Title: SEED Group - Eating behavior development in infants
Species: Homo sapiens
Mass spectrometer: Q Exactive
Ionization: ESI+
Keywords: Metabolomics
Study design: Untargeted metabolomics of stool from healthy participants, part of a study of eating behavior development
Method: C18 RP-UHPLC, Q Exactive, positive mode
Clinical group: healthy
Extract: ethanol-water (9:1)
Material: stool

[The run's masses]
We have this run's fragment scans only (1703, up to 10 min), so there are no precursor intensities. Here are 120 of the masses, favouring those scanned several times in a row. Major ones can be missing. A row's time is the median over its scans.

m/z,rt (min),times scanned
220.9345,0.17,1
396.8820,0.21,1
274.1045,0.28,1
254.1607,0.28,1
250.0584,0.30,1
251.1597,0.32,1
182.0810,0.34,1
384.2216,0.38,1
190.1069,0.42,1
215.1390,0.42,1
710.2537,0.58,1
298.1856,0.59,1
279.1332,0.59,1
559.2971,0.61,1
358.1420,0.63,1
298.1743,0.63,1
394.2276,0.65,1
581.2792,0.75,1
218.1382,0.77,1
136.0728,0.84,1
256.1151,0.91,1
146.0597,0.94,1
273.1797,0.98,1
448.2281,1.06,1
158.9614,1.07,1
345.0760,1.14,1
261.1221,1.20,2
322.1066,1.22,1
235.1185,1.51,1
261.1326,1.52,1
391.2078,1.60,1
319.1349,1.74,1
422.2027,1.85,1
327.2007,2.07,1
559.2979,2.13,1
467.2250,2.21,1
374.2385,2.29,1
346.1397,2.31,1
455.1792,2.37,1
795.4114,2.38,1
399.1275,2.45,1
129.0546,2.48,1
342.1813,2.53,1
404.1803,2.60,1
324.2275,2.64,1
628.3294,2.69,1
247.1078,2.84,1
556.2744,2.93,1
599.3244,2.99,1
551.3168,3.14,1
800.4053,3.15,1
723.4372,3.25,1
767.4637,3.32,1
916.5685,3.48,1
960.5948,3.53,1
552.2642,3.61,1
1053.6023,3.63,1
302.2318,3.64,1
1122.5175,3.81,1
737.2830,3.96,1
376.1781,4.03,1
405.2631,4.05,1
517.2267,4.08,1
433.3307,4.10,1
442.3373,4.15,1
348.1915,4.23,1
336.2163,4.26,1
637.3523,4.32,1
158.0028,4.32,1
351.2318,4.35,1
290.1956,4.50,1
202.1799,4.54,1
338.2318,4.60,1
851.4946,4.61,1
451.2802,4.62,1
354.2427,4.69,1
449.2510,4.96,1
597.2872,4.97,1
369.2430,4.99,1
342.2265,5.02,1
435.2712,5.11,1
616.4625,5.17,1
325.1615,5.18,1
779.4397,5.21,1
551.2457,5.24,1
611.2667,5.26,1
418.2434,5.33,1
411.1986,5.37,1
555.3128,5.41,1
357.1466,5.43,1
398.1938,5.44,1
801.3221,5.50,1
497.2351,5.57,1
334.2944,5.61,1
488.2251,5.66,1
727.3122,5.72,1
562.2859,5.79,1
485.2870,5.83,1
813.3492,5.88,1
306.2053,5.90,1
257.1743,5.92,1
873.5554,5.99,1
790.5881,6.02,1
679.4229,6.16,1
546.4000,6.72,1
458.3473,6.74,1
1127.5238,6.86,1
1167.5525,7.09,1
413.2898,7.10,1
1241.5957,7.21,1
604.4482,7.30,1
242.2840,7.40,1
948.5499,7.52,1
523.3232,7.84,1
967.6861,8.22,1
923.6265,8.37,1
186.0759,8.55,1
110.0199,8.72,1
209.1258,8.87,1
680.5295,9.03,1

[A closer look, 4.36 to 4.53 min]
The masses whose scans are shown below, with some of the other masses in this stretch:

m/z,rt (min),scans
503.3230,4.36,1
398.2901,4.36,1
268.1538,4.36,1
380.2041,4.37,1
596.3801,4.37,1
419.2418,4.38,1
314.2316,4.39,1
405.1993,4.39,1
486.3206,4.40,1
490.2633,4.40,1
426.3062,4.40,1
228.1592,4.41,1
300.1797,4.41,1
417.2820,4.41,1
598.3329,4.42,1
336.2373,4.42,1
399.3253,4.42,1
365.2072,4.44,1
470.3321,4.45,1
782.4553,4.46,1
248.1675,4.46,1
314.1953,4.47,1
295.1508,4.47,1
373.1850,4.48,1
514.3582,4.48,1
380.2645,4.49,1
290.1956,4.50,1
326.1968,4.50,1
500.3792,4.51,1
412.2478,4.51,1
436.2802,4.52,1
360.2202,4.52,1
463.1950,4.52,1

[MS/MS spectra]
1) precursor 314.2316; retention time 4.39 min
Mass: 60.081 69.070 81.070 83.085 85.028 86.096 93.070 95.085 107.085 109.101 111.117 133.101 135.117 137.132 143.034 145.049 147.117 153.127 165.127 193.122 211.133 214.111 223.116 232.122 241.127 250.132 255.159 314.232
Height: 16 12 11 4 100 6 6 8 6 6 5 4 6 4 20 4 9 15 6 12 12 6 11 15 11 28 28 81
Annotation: Fragments are those of a acylcarnitine. Mass fits CAR 10:1, C17H31NO4, as [M+H]+.
Fragment ions: 314.232 = C17H32NO4+ (precursor); 255.159 = C14H23O4+ loss of C3H9N; 211.133 = C12H19O3+ loss of C5H13NO; 165.127 = C11H17O+ loss of C6H15NO3; 153.127 = C10H17O+ loss of C7H15NO3; 147.117 = C11H15+; 143.034 = C6H7O4+ loss of C11H25N; 135.117 = C10H15+ loss of C7H17NO4; 111.117 = C8H15+; 109.101 = C8H13+; 107.085 = C8H11+; 95.085 = C7H11+; 93.070 = C7H9+; 86.096 = C5H12N+; 85.028 = C4H5O2+; 83.085 = C6H11+; 81.070 = C6H9+; 69.070 = C5H9+; 60.081 = C3H10N+

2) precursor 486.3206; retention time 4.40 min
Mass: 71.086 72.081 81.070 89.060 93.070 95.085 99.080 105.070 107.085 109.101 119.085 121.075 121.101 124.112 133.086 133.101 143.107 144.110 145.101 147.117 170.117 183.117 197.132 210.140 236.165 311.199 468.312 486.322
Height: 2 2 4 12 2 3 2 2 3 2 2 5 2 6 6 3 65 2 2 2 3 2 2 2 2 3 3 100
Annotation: Best ion formula, uncertain: C29H44NO5+.
Fragment ions: 486.322 = C29H44NO5+ (precursor); 468.312 = C29H42NO4+ loss of H2O; 311.199 = C21H27O2+ loss of C8H17NO3; 170.117 = C9H16NO2+; 143.107 = C8H15O2+; 124.112 = C8H14N+; 107.085 = C8H11+; 95.085 = C7H11+; 81.070 = C6H9+

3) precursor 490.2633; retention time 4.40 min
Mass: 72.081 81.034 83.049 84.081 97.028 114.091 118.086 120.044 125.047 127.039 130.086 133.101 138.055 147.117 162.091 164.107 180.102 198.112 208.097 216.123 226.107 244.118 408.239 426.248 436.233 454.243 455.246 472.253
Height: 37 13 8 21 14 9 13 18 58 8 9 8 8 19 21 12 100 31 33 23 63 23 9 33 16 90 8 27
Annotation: Best ion formula, uncertain: C23H40NO10+.
Fragment ions: 472.253 = C23H38NO9+ loss of H2O; 454.243 = C23H36NO8+ loss of 2 H2O; 436.233 = C23H34NO7+ loss of 3 H2O; 426.248 = C22H36NO7+ loss of CH2O2 + H2O; 408.239 = C22H34NO6+; 244.118 = C11H18NO5+; 226.107 = C11H16NO4+; 216.123 = C10H18NO4+; 208.097 = C11H14NO3+; 198.112 = C10H16NO3+; 180.102 = C10H14NO2+; 164.107 = C10H14NO+; 162.091 = C10H12NO+; 147.117 = C11H15+; 138.055 = C7H8NO2+; 130.086 = C6H12NO2+; 127.039 = C6H7O3+; 125.047 = C6H7NO2+•; 120.044 = C7H6NO+; 118.086 = C5H12NO2+; 114.091 = C6H12NO+; 97.028 = C5H5O2+; 84.081 = C5H10N+; 83.049 = C5H7O+; 81.034 = C5H5O+; 72.081 = C4H10N+

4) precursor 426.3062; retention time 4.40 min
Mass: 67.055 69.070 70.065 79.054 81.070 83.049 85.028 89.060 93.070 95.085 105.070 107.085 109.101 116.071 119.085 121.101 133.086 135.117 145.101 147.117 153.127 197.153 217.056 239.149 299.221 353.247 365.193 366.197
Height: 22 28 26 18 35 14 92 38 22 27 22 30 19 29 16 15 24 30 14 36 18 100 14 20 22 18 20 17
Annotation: Ranked ion formulas (unconfirmed): C20H44NO8+ 0.50. Small ions: 153.127 C10H17O+, 147.117 C11H15+, 145.101 C11H13+, 135.117 C10H15+, 121.101 C9H13+, 119.085 C9H11+, 116.071 C5H10NO2+, 109.101 C8H13+, 107.085 C8H11+, 105.070 C8H9+, 95.085 C7H11+, 93.070 C7H9+, 89.060 C4H9O2+, 85.028 C4H5O2+, 83.049 C5H7O+, 81.070 C6H9+, 79.054 C6H7+, 70.065 C4H8N+, 69.070 C5H9+, 67.055 C5H7+. Possible markers: 89.060 (polyethylene glycol unit), 70.065 (proline immonium).

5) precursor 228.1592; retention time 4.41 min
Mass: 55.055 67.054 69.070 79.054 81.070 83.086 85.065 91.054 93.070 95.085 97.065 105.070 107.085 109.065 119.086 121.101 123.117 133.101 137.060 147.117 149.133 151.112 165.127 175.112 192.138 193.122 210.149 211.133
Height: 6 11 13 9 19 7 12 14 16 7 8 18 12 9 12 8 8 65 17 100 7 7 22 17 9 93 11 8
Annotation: Composition C12H22NO3+; not identified further.
Fragment ions: 211.133 = C12H19O3+ loss of NH3; 210.149 = C12H20NO2+ loss of H2O; 193.122 = C12H17O2+ loss of H2O + NH3; 192.138 = C12H18NO+ loss of 2 H2O; 175.112 = C12H15O+ loss of 2 H2O + NH3; 165.127 = C11H17O+ loss of CH5NO2; 151.112 = C10H15O+ loss of C2H7NO2; 149.133 = C11H17+ loss of CH5NO3; 147.117 = C11H15+; 123.117 = C9H15+ loss of C3H7NO3; 121.101 = C9H13+ loss of C3H9NO3; 119.086 = C9H11+; 109.065 = C7H9O+ loss of C5H13NO2; 107.085 = C8H11+ loss of C4H11NO3; 105.070 = C8H9+; 97.065 = C6H9O+ loss of C6H13NO2; 95.085 = C7H11+ loss of C5H11NO3; 93.070 = C7H9+ loss of C5H13NO3; 91.054 = C7H7+; 85.065 = C5H9O+ loss of C7H13NO2; 83.086 = C6H11+ loss of C6H11NO3; 81.070 = C6H9+ loss of C6H13NO3; 79.054 = C6H7+ loss of C6H15NO3; 69.070 = C5H9+ loss of C7H13NO3; 67.054 = C5H7+ loss of C7H15NO3; 55.055 = C4H7+ loss of C8H15NO3

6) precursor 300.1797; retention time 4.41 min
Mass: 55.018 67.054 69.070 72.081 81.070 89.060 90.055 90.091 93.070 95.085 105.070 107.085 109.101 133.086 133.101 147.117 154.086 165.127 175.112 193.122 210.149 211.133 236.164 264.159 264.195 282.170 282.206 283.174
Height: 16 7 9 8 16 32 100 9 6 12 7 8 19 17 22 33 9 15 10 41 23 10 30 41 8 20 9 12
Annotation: Composition C15H26NO5+; not identified further. Likely class: Carboxylic acids and derivatives.
Fragment ions: 282.170 = C15H24NO4+ loss of H2O; 264.159 = C15H22NO3+ loss of 2 H2O; 236.164 = C14H22NO2+ loss of CH2O2 + H2O; 211.133 = C12H19O3+ loss of C3H7NO2; 210.149 = C12H20NO2+ loss of C3H6O3; 193.122 = C12H17O2+ loss of C3H9NO3; 175.112 = C12H15O+; 165.127 = C11H17O+ loss of C4H9NO4; 154.086 = C8H12NO2+ loss of C7H14O3; 147.117 = C11H15+ loss of C4H11NO5; 109.101 = C8H13+ loss of C7H13NO5; 107.085 = C8H11+ loss of C7H15NO5; 105.070 = C8H9+ loss of C7H17NO5; 95.085 = C7H11+; 93.070 = C7H9+; 90.091 = C4H12NO+; 90.055 = C3H8NO2+; 89.060 = C4H9O2+; 81.070 = C6H9+; 72.081 = C4H10N+; 69.070 = C5H9+; 67.054 = C5H7+; 55.018 = C3H3O+

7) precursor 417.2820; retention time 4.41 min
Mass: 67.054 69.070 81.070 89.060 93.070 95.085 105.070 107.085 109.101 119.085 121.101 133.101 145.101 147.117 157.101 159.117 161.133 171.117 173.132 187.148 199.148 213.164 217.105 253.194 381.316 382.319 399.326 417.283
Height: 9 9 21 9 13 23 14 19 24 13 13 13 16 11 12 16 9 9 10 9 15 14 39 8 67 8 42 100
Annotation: Small ions: 173.132 C13H17+, 171.117 C13H15+, 161.133 C12H17+, 159.117 C12H15+, 157.101 C12H13+, 147.117 C11H15+, 145.101 C11H13+, 121.101 C9H13+, 119.085 C9H11+, 109.101 C8H13+, 107.085 C8H11+, 105.070 C8H9+, 95.085 C7H11+, 93.070 C7H9+, 89.060 C4H9O2+, 81.070 C6H9+, 69.070 C5H9+, 67.054 C5H7+.

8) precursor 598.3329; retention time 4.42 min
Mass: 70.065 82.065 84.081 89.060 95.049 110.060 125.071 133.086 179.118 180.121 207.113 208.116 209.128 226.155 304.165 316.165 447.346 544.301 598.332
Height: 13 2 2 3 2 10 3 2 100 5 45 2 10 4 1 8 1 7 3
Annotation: Ranked ion formulas (unconfirmed): C29H48N3O10+ 0.24. Small ions: 110.060 C6H8NO+, 70.065 C4H8N+.

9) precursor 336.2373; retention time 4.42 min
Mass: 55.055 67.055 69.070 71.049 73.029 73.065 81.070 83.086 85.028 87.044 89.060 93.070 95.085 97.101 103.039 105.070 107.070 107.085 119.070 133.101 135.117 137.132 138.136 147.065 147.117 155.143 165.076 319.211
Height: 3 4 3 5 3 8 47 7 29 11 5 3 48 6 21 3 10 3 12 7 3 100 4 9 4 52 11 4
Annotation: C16H34NO6+; most likely C16H30O6 as [M+NH4]+. No structure assigned.
Fragment ions: 319.211 = C16H31O6+ loss of NH3; 165.076 = C6H13O5+ loss of C10H21NO; 155.143 = C10H19O+ loss of C6H15NO5; 147.065 = C6H11O4+ loss of C10H23NO2; 137.132 = C10H17+; 119.070 = C5H11O3+; 107.070 = C4H11O3+; 103.039 = C4H7O3+; 97.101 = C7H13+; 95.085 = C7H11+; 89.060 = C4H9O2+; 87.044 = C4H7O2+; 85.028 = C4H5O2+; 83.086 = C6H11+; 81.070 = C6H9+; 73.065 = C4H9O+; 71.049 = C4H7O+

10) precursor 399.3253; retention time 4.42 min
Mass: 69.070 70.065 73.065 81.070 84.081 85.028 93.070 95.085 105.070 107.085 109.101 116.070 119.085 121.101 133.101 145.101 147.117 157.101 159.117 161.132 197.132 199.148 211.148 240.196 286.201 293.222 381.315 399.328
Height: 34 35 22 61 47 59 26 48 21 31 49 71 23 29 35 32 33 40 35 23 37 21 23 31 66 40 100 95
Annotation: Precursor loses H2O to 381.315. Small ions: 161.132 C12H17+, 159.117 C12H15+, 157.101 C12H13+, 147.117 C11H15+, 145.101 C11H13+, 121.101 C9H13+, 119.085 C9H11+, 116.070 C5H10NO2+, 109.101 C8H13+, 107.085 C8H11+, 105.070 C8H9+, 95.085 C7H11+, 93.070 C7H9+, 85.028 C4H5O2+, 84.081 C5H10N+, 81.070 C6H9+, 73.065 C4H9O+, 70.065 C4H8N+, 69.070 C5H9+. Possible markers: 84.081 (lysine or pipecolate immonium), 70.065 (proline immonium).

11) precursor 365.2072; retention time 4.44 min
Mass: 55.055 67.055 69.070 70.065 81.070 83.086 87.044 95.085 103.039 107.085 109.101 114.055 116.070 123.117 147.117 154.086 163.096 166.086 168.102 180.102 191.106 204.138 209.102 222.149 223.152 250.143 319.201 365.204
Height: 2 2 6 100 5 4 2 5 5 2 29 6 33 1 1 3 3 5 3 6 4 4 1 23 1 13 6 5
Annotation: Best ion formula, uncertain: C19H29N2O5+.
Fragment ions: 365.204 = C19H29N2O5+ (precursor); 319.201 = C18H27N2O3+ loss of CH2O2; 250.143 = C14H20NO3+ loss of C5H9NO2; 222.149 = C13H20NO2+ loss of C6H9NO3; 180.102 = C10H14NO2+ loss of C9H15NO3; 166.086 = C9H12NO2+ loss of C10H17NO3; 116.070 = C5H10NO2+; 114.055 = C5H8NO2+; 109.101 = C8H13+; 103.039 = C4H7O3+; 95.085 = C7H11+; 83.086 = C6H11+; 81.070 = C6H9+; 70.065 = C4H8N+; 69.070 = C5H9+

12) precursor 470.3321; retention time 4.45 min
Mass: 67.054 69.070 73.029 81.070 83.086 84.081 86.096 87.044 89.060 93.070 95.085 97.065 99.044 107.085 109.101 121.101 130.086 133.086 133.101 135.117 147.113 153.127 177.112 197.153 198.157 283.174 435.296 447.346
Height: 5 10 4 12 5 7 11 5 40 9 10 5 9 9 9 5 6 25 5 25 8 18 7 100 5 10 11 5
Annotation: Best ion formula, uncertain: C22H48NO9+. A better scan would help confirm this.
Candidates for C22H44O9 [M+NH4]+, with the chance of each: CCCCCC(=O)OCCOCCOCCOCCOCCOCCOCCOCC (0.33); something else (0.67)
Fragment ions: 435.296 = C22H43O8+ loss of H2O + NH3; 283.174 = C12H27O7+ loss of C10H21NO2; 197.153 = C12H21O2+; 177.112 = C8H17O4+; 153.127 = C10H17O+; 135.117 = C10H15+; 121.101 = C9H13+; 109.101 = C8H13+; 107.085 = C8H11+; 99.044 = C5H7O2+; 97.065 = C6H9O+; 95.085 = C7H11+; 93.070 = C7H9+; 89.060 = C4H9O2+; 87.044 = C4H7O2+; 83.086 = C6H11+; 81.070 = C6H9+; 73.029 = C3H5O2+; 69.070 = C5H9+; 67.054 = C5H7+

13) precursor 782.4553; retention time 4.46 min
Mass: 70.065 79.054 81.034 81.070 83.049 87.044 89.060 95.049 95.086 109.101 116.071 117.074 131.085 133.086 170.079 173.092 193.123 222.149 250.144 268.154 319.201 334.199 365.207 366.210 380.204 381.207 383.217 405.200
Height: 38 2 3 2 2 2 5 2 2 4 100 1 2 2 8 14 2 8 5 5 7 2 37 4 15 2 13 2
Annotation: Small ions: 173.092 C7H13N2O3+, 116.071 C5H10NO2+, 70.065 C4H8N+. Possible markers: 70.065 (proline immonium).

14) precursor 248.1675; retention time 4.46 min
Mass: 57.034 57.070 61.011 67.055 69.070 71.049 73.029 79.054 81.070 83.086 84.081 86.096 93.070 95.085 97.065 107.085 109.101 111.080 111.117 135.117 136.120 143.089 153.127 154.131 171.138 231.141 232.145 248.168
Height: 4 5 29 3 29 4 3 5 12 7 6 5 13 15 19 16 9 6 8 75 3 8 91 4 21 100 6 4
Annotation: Composition C12H26NO2S+; not identified further.
Fragment ions: 248.168 = C12H26NO2S+ (precursor); 231.141 = C12H23O2S+ loss of NH3; 171.138 = C10H19O2+ loss of C2H7NS; 153.127 = C10H17O+; 143.089 = C8H15S+ loss of C4H11NO2; 135.117 = C10H15+; 111.117 = C8H15+ loss of C4H11NO2S; 111.080 = C7H11O+; 109.101 = C8H13+; 107.085 = C8H11+; 97.065 = C6H9O+; 95.085 = C7H11+; 93.070 = C7H9+; 86.096 = C5H12N+ loss of C7H14O2S; 84.081 = C5H10N+ loss of C7H16O2S; 83.086 = C6H11+ loss of C6H15NO2S; 81.070 = C6H9+; 79.054 = C6H7+; 71.049 = C4H7O+ loss of C8H19NOS; 69.070 = C5H9+ loss of C7H17NO2S; 61.011 = C2H5S+ loss of C10H21NO2; 57.070 = C4H9+ loss of C8H17NO2S; 57.034 = C3H5O+ loss of C9H21NOS

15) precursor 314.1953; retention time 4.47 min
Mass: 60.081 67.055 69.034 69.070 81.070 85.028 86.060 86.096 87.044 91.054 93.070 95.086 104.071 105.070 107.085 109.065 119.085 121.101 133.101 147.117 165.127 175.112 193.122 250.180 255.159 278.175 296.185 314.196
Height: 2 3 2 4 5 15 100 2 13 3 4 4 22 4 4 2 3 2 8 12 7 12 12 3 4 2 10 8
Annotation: C16H28NO5+; most likely C16H27NO5 as [M+H]+. No structure assigned.
Fragment ions: 314.196 = C16H28NO5+ (precursor); 296.185 = C16H26NO4+ loss of H2O; 255.159 = C14H23O4+ loss of C2H5NO; 193.122 = C12H17O2+ loss of C4H11NO3; 165.127 = C11H17O+ loss of C5H11NO4; 147.117 = C11H15+ loss of C5H13NO5; 104.071 = C4H10NO2+; 87.044 = C4H7O2+; 86.060 = C4H8NO+; 85.028 = C4H5O2+; 81.070 = C6H9+

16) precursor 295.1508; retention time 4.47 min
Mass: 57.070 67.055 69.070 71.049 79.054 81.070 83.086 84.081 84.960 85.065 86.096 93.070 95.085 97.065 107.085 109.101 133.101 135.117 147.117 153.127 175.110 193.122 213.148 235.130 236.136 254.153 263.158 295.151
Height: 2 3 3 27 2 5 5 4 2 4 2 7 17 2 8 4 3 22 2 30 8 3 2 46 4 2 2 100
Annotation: C14H24NaO5+; most likely C14H24O5 as [M+Na]+. No structure assigned. A better scan would help confirm this.
Fragment ions: 295.151 = C14H24NaO5+ (precursor); 235.130 = C12H20NaO3+ loss of C2H4O2; 213.148 = C12H21O3+ loss of C2H3NaO2; 193.122 = C12H17O2+; 175.110 = C10H16NaO+ loss of C4H8O4; 153.127 = C10H17O+ loss of C4H7NaO4; 147.117 = C11H15+; 135.117 = C10H15+ loss of C4H9NaO5; 109.101 = C8H13+ loss of C6H11NaO5; 107.085 = C8H11+ loss of C6H13NaO5; 95.085 = C7H11+; 93.070 = C7H9+; 85.065 = C5H9O+; 83.086 = C6H11+; 81.070 = C6H9+; 71.049 = C4H7O+; 69.070 = C5H9+; 67.055 = C5H7+; 57.070 = C4H9+

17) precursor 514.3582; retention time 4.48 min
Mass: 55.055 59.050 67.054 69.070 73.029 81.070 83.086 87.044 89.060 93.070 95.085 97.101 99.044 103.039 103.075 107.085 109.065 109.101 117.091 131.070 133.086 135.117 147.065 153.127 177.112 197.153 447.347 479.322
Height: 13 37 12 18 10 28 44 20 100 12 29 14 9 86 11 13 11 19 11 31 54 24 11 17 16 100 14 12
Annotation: C24H52NO10+; most likely C24H48O10 as [M+NH4]+. No structure assigned. A better scan would help confirm this.
Candidates for C24H48O10 [M+NH4]+, with the chance of each: CCCCCC(=O)OCCOCCOCCOCCOCCOCCOCCOCCOCC (0.24); something else (0.76)
Fragment ions: 479.322 = C24H47O9+ loss of H2O + NH3; 197.153 = C12H21O2+; 177.112 = C8H17O4+; 153.127 = C10H17O+; 147.065 = C6H11O4+; 135.117 = C10H15+; 131.070 = C6H11O3+; 117.091 = C6H13O2+; 109.101 = C8H13+; 109.065 = C7H9O+; 107.085 = C8H11+; 103.075 = C5H11O2+; 103.039 = C4H7O3+; 99.044 = C5H7O2+; 97.101 = C7H13+; 95.085 = C7H11+; 93.070 = C7H9+; 89.060 = C4H9O2+; 87.044 = C4H7O2+; 83.086 = C6H11+; 81.070 = C6H9+; 73.029 = C3H5O2+; 69.070 = C5H9+; 67.054 = C5H7+; 59.050 = C3H7O+; 55.055 = C4H7+

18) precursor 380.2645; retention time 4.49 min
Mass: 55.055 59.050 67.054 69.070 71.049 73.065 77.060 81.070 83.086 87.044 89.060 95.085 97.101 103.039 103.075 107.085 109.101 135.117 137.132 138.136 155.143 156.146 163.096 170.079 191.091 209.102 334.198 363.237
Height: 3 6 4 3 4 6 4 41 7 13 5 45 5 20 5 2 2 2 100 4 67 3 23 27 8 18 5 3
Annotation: Best ion formula, uncertain: C18H38NO7+. Another ion of the same compound would help confirm this.
Fragment ions: 209.102 = C8H17O6+ loss of C10H21NO; 191.091 = C8H15O5+ loss of C10H23NO2; 163.096 = C7H15O4+; 155.143 = C10H19O+; 137.132 = C10H17+; 103.075 = C5H11O2+; 103.039 = C4H7O3+; 97.101 = C7H13+; 95.085 = C7H11+; 89.060 = C4H9O2+; 87.044 = C4H7O2+; 83.086 = C6H11+; 81.070 = C6H9+; 73.065 = C4H9O+; 71.049 = C4H7O+; 59.050 = C3H7O+

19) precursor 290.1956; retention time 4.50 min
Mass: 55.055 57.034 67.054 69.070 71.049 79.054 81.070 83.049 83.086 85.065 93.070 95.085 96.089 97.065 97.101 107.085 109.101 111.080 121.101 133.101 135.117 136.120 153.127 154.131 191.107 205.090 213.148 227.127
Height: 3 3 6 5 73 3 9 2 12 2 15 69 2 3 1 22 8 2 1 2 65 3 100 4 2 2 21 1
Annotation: Appears at about the same time as scan 16, and the two masses fit one molecule, C14H24O5, as [M+Na]+ there and [M+NH4]+ here. So this ion is probably C14H28NO5+.
Fragment ions: 213.148 = C12H21O3+ loss of C2H7NO2; 153.127 = C10H17O+ loss of C4H11NO4; 135.117 = C10H15+; 109.101 = C8H13+ loss of C6H15NO5; 107.085 = C8H11+; 95.085 = C7H11+ loss of C7H17NO5; 93.070 = C7H9+; 83.086 = C6H11+; 81.070 = C6H9+; 71.049 = C4H7O+; 69.070 = C5H9+; 67.054 = C5H7+

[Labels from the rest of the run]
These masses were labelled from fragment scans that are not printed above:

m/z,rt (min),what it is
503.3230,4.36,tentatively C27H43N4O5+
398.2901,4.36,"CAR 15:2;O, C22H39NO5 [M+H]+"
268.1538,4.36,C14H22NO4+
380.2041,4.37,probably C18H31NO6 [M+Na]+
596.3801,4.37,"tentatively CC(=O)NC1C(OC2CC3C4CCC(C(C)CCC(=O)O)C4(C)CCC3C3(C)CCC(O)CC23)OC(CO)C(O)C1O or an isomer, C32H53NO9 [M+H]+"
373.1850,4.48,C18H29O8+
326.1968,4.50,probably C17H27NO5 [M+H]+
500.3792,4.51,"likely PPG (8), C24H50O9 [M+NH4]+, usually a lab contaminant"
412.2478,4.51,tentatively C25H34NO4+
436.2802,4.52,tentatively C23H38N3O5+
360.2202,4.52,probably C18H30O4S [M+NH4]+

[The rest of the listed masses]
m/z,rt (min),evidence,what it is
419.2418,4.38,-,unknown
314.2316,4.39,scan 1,"CAR 10:1, C17H31NO4 [M+H]+"
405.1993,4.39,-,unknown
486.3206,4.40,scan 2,tentatively C29H44NO5+
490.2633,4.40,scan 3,tentatively C23H40NO10+
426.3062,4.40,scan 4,unknown
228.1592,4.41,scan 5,C12H22NO3+
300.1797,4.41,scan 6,C15H26NO5+
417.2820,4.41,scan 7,unknown
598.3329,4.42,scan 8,unknown
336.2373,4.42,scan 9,probably C16H30O6 [M+NH4]+
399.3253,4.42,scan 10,unknown
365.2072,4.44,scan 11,tentatively C19H29N2O5+
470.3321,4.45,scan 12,tentatively C22H48NO9+
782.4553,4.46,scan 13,unknown
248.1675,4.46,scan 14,C12H26NO2S+
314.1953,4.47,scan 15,probably C16H27NO5 [M+H]+
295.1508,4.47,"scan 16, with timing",probably [M+Na]+ of the molecule that gives 290.1956 (C14H24O5)
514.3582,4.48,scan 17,probably C24H48O10 [M+NH4]+
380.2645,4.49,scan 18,tentatively C18H38NO7+
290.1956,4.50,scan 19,probably C14H24O5 [M+NH4]+
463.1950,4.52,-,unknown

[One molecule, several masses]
- At 4.50 min, 2 masses probably come from one molecule, C14H24O5: 290.1956 [M+NH4]+ and 295.1508 [M+Na]+.